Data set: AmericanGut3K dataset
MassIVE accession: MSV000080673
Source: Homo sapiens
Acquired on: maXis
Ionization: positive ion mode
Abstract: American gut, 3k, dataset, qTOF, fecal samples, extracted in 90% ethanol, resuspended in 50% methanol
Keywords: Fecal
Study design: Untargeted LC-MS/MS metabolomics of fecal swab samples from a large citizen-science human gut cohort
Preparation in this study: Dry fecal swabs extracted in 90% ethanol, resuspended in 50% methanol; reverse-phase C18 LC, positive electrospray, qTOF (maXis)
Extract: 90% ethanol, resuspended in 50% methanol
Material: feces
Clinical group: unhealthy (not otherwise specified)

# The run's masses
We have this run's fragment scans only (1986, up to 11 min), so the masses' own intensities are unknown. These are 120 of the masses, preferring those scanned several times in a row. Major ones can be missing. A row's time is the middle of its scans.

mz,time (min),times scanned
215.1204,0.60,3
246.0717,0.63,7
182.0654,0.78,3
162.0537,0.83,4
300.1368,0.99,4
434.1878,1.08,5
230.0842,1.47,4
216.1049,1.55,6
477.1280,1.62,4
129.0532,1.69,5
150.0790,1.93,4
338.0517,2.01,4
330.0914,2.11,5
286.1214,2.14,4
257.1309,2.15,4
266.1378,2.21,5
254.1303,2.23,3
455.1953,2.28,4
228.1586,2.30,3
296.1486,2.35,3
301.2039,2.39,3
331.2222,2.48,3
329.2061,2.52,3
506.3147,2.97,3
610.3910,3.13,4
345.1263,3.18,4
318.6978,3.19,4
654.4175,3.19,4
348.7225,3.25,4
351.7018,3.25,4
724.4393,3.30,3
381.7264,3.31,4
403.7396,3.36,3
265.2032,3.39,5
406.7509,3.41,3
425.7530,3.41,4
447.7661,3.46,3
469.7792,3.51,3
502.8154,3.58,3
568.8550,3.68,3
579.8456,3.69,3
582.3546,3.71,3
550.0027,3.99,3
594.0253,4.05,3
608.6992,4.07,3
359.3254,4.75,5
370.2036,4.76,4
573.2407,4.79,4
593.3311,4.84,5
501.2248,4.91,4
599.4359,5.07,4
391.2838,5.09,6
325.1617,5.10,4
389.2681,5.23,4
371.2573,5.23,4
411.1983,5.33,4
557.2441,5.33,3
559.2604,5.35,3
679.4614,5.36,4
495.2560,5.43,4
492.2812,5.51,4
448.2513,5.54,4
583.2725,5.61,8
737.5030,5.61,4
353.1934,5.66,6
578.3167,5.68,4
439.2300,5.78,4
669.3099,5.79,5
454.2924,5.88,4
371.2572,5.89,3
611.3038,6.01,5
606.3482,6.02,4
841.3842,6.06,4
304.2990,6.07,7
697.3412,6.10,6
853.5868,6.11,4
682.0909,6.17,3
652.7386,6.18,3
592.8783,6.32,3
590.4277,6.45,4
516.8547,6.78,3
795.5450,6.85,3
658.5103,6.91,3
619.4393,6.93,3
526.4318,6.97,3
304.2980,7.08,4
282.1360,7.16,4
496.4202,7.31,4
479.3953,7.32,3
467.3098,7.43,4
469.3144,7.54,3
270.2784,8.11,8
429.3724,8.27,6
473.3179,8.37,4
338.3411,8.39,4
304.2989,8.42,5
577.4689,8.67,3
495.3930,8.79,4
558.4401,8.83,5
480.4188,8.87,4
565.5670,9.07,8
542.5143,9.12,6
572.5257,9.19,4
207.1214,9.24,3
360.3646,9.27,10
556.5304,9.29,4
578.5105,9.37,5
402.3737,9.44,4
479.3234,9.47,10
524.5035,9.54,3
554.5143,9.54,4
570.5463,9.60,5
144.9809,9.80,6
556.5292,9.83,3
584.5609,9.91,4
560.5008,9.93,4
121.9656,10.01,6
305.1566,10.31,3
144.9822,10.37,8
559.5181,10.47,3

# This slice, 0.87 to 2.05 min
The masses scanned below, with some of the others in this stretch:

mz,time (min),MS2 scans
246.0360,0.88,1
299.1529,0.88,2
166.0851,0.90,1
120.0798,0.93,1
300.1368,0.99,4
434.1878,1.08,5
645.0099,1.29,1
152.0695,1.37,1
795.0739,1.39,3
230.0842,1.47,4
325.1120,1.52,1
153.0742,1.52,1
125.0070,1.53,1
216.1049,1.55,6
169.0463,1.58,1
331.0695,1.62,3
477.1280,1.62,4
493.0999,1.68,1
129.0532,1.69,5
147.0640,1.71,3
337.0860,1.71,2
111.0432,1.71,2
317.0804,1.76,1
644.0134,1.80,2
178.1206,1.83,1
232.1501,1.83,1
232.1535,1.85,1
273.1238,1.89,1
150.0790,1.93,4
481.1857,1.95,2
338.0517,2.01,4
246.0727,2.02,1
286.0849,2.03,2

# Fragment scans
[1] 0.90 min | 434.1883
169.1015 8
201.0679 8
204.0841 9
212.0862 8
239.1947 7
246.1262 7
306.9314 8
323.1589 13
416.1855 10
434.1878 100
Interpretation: [M+Na]+ of C23H29N3O2S; a weak lead is Acetophenazine, CC(=O)c1ccc2c(c1)N(CCCN1CCN(CCO)CC1)c1ccccc1S2 or something close to it. This scan alone may not settle the call.
Peak assignments:
  204.0841 C12H14NS+
  212.0862 C11H16O2S+•
  434.1878 C23H29N3NaO2S+ (precursor)
Structure candidates for C23H29N3O2S [M+Na]+, most likely first:
  Acetophenazine, CC(=O)c1ccc2c(c1)N(CCCN1CCN(CCO)CC1)c1ccccc1S2 (31%)
  other (69%)

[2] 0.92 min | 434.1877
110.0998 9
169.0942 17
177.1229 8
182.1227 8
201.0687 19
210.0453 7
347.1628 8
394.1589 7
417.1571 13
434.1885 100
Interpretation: [M+Na]+ of C23H29N3O2S; a weak lead is Acetophenazine, CC(=O)c1ccc2c(c1)N(CCCN1CCN(CCO)CC1)c1ccccc1S2 or something close to it. This scan alone may not settle the call.
Peak assignments:
  169.0942 C6H14N2NaO2+
  417.1571 C23H26N2NaO2S+
  434.1885 C23H29N3NaO2S+ (precursor)
Structure candidates for C23H29N3O2S [M+Na]+, most likely first:
  Acetophenazine, CC(=O)c1ccc2c(c1)N(CCCN1CCN(CCO)CC1)c1ccccc1S2 (31%)
  other (69%)

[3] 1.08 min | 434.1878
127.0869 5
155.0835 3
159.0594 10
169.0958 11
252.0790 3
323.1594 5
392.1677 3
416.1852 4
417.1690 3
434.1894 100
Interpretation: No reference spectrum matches. No formula scored well. Low-mass fragments fit 127.0869 C6H11N2O+.

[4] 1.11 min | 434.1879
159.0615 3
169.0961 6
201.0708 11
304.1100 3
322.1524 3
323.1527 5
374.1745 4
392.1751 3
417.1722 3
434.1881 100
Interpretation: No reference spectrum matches. No formula scored well. Precursor loses C2H2O to 392.1751.

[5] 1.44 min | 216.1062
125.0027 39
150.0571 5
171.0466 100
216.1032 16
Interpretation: Tentative composition C10H18NO2S+.
Peak assignments:
  150.0571 C5H12NO2S+
  171.0466 C8H11O2S+
  216.1032 C10H18NO2S+ (precursor)

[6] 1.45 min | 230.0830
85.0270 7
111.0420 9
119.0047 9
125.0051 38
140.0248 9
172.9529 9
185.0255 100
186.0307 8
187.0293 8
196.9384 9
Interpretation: Tentative composition C10H16NO3S+. The call may need more than this one scan.
Peak assignments:
  125.0051 C6H5OS+
  185.0255 C8H9O3S+

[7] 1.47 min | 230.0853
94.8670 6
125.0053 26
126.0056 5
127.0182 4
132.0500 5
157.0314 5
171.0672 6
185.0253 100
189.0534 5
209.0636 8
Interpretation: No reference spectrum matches. Candidate ion formulas, none certain: C10H16NO3S+ 0.36.

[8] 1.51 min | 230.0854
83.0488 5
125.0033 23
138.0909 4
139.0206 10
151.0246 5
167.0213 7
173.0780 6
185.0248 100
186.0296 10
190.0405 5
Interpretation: Tentative composition C10H16NO3S+. The call may need more than this one scan.

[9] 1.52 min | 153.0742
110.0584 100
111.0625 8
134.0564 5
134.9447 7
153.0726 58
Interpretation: The ion is C8H10NO2+. What was isolated is the M+1 isotope of that ion.

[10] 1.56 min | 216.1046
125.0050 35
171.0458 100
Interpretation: Tentative composition C10H18NO2S+. The call may need more than this one scan.

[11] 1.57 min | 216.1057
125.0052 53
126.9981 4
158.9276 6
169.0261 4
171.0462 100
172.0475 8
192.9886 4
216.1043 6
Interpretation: Tentative composition C10H18NO2S+. The call may need more than this one scan.
Peak assignments:
  171.0462 C8H11O2S+
  216.1043 C10H18NO2S+ (precursor)

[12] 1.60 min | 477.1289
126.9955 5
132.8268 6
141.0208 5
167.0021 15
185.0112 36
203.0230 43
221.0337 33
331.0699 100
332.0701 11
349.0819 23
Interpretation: Likely metal adduct ion.

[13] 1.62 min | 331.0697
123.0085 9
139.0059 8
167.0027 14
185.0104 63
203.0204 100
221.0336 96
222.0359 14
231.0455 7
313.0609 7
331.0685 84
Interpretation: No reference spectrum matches. No formula scored well. Precursor loses C6H10O4 to 185.0104.

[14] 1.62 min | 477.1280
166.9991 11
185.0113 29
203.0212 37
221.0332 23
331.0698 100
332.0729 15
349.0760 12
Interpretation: Likely metal adduct ion.

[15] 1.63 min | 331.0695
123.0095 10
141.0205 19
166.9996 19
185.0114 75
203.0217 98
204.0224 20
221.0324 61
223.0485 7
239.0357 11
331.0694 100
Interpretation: Likely metal adduct ion.

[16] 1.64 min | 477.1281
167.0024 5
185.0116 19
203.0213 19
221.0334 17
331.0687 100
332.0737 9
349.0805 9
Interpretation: Likely metal adduct ion.

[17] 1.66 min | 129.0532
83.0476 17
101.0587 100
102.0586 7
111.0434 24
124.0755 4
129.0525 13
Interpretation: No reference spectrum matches. No formula scored well. Precursor loses H2O to 111.0434, CO to 101.0587, CH2O2 to 83.0476.

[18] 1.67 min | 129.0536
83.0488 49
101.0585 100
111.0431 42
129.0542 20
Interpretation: Likely formula C6H8O3 ([M+H]+, ion C6H9O3+).
Peak assignments:
  83.0488 C5H7O+
  101.0585 C5H9O2+
  111.0431 C6H7O2+
  129.0542 C6H9O3+ (precursor)

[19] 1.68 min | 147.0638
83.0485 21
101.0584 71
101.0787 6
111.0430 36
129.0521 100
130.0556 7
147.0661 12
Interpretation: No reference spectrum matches. No formula scored well. Precursor loses H2O to 129.0521, 2 H2O to 111.0430, CH2O2 to 101.0584, CH2O2 + H2O to 83.0485.

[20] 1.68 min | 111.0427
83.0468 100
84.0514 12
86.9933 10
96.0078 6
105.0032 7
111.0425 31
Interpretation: Comes out with scan 18, and together they fit one molecule, C6H8O3, as [M+H]+ there and [M+H-H2O]+ here. Going by this scan only: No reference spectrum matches. No formula scored well. Precursor loses CO to 83.0468.

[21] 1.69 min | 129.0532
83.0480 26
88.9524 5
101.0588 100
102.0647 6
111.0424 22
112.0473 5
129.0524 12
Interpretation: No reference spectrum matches. No formula scored well. Precursor loses H2O to 111.0424, CO to 101.0588, CH2O2 to 83.0480.

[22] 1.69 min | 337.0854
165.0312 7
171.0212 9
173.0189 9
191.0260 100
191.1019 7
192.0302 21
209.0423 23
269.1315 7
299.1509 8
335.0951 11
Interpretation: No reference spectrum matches. No formula scored well. Precursor loses C6H10O4 to 191.0260.

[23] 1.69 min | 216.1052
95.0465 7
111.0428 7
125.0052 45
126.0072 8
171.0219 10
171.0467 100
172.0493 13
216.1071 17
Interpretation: Tentative composition C10H18NO2S+. The call may need more than this one scan.
Peak assignments:
  111.0428 C6H7O2+
  171.0467 C8H11O2S+
  216.1071 C10H18NO2S+ (precursor)

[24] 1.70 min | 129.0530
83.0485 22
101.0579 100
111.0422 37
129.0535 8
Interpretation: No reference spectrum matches. No formula scored well. Precursor loses H2O to 111.0422, CO to 101.0579, CH2O2 to 83.0485.

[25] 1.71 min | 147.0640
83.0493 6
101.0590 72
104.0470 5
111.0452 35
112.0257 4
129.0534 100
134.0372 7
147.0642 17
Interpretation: Likely formula C6H10O4 ([M+H]+, ion C6H11O4+). Likely class: Fatty Acyls.
Peak assignments:
  83.0493 C5H7O+
  101.0590 C5H9O2+
  129.0534 C6H9O3+
  147.0642 C6H11O4+ (precursor)

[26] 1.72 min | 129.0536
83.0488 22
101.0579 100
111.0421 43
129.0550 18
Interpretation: Elutes with scan 25, and together they fit one molecule, C6H10O4, as [M+H]+ there and [M+H-H2O]+ here. Without that clue: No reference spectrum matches. No formula scored well. Precursor loses H2O to 111.0421, CO to 101.0579, CH2O2 to 83.0488.

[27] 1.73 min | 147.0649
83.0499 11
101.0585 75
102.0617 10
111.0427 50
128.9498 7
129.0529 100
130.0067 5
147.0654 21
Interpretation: The ion is C6H11O4+. This ion alone may not settle the call.

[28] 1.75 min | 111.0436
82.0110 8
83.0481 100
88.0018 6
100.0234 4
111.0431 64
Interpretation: Appears at about the same time as scan 18, and together they fit one molecule, C6H8O3, as [M+H]+ there and [M+H-H2O]+ here. So this ion is probably C6H7O2+.
Peak assignments:
  83.0481 C5H7O+
  111.0431 C6H7O2+ (precursor)
Structure candidates for C6H6O2 [M+H]+, most likely first:
  5-Methylfurfural, Cc1ccc(C=O)o1 (17%)
  other (83%)

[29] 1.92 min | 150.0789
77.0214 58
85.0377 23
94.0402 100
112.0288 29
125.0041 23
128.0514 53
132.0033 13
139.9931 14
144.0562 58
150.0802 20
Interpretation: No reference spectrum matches. No formula scored well.

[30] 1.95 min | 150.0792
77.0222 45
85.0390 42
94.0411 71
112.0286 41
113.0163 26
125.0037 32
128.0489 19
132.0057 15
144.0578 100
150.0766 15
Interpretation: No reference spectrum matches. No formula scored well. Low-mass fragments fit 85.0390 C3H5N2O+.

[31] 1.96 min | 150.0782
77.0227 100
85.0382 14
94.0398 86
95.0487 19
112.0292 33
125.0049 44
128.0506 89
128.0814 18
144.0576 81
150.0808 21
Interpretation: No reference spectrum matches. No formula scored well.

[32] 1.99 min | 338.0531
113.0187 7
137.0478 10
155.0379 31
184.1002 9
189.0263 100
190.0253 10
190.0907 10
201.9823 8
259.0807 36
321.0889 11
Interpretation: Likely famotidine, NC(N)=Nc1nc(CSCCC(N)=NS(N)(=O)=O)cs1 (C8H15N7O2S3, [M+H]+). Likely class: Azoles.
Peak assignments:
  155.0379 C5H7N4S+
  189.0263 C5H9N4S2+
Structure candidates for C8H15N7O2S3 [M+H]+, most likely first:
  famotidine, NC(N)=Nc1nc(CSCCC(N)=NS(N)(=O)=O)cs1 (89%)
  other (11%)

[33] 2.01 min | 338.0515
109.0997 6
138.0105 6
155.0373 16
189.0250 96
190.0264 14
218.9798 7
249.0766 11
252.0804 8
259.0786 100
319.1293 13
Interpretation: Likely famotidine, NC(N)=Nc1nc(CSCCC(N)=NS(N)(=O)=O)cs1 (C8H15N7O2S3, [M+H]+).
Peak assignments:
  155.0373 C5H7N4S+
  189.0250 C5H9N4S2+
  259.0786 C8H15N6S2+
Structure candidates for C8H15N7O2S3 [M+H]+, most likely first:
  famotidine, NC(N)=Nc1nc(CSCCC(N)=NS(N)(=O)=O)cs1 (90%)
  other (10%)

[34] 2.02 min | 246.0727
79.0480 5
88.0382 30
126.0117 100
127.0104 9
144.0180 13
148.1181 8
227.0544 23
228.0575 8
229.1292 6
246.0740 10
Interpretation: Probably not a sample metabolite as such: iron adduct ion, FeC10H22OS+.

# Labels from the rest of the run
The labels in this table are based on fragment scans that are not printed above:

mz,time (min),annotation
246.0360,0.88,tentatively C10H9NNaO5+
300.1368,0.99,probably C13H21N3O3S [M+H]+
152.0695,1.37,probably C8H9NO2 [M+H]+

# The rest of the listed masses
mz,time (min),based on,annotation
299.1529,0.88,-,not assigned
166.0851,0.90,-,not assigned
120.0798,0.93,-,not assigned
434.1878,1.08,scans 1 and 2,"tentatively Acetophenazine or an isomer, C23H29N3O2S [M+Na]+"
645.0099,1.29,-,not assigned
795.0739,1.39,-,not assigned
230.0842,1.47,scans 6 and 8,tentatively C10H16NO3S+
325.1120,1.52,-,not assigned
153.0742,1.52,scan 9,perhaps an isotope peak of C8H10NO2+
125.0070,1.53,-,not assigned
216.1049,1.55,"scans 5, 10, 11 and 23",tentatively C10H18NO2S+
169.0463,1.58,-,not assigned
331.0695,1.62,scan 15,probably a metal adduct ion
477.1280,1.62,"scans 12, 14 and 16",probably a metal adduct ion
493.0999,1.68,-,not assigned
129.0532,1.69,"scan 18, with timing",probably [M+H-H2O]+ of the molecule that gives 147.0640 (C6H10O4)
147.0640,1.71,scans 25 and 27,probably C6H10O4 [M+H]+
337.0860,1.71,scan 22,not assigned
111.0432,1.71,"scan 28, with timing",probably [M+H-2H2O]+ of the molecule that gives 147.0640 (C6H10O4)
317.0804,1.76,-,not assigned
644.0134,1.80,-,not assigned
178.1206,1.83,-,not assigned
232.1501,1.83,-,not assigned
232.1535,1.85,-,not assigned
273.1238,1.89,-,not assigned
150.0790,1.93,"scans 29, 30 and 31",not assigned
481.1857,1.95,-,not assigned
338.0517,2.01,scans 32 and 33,"likely famotidine, C8H15N7O2S3 [M+H]+"
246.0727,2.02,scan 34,probably an iron adduct ion
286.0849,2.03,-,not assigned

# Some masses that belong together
- At 1.71 min, 3 masses probably come from one molecule, C6H10O4: 147.0640 [M+H]+, 129.0532 [M+H-H2O]+ and 111.0432 [M+H-2H2O]+.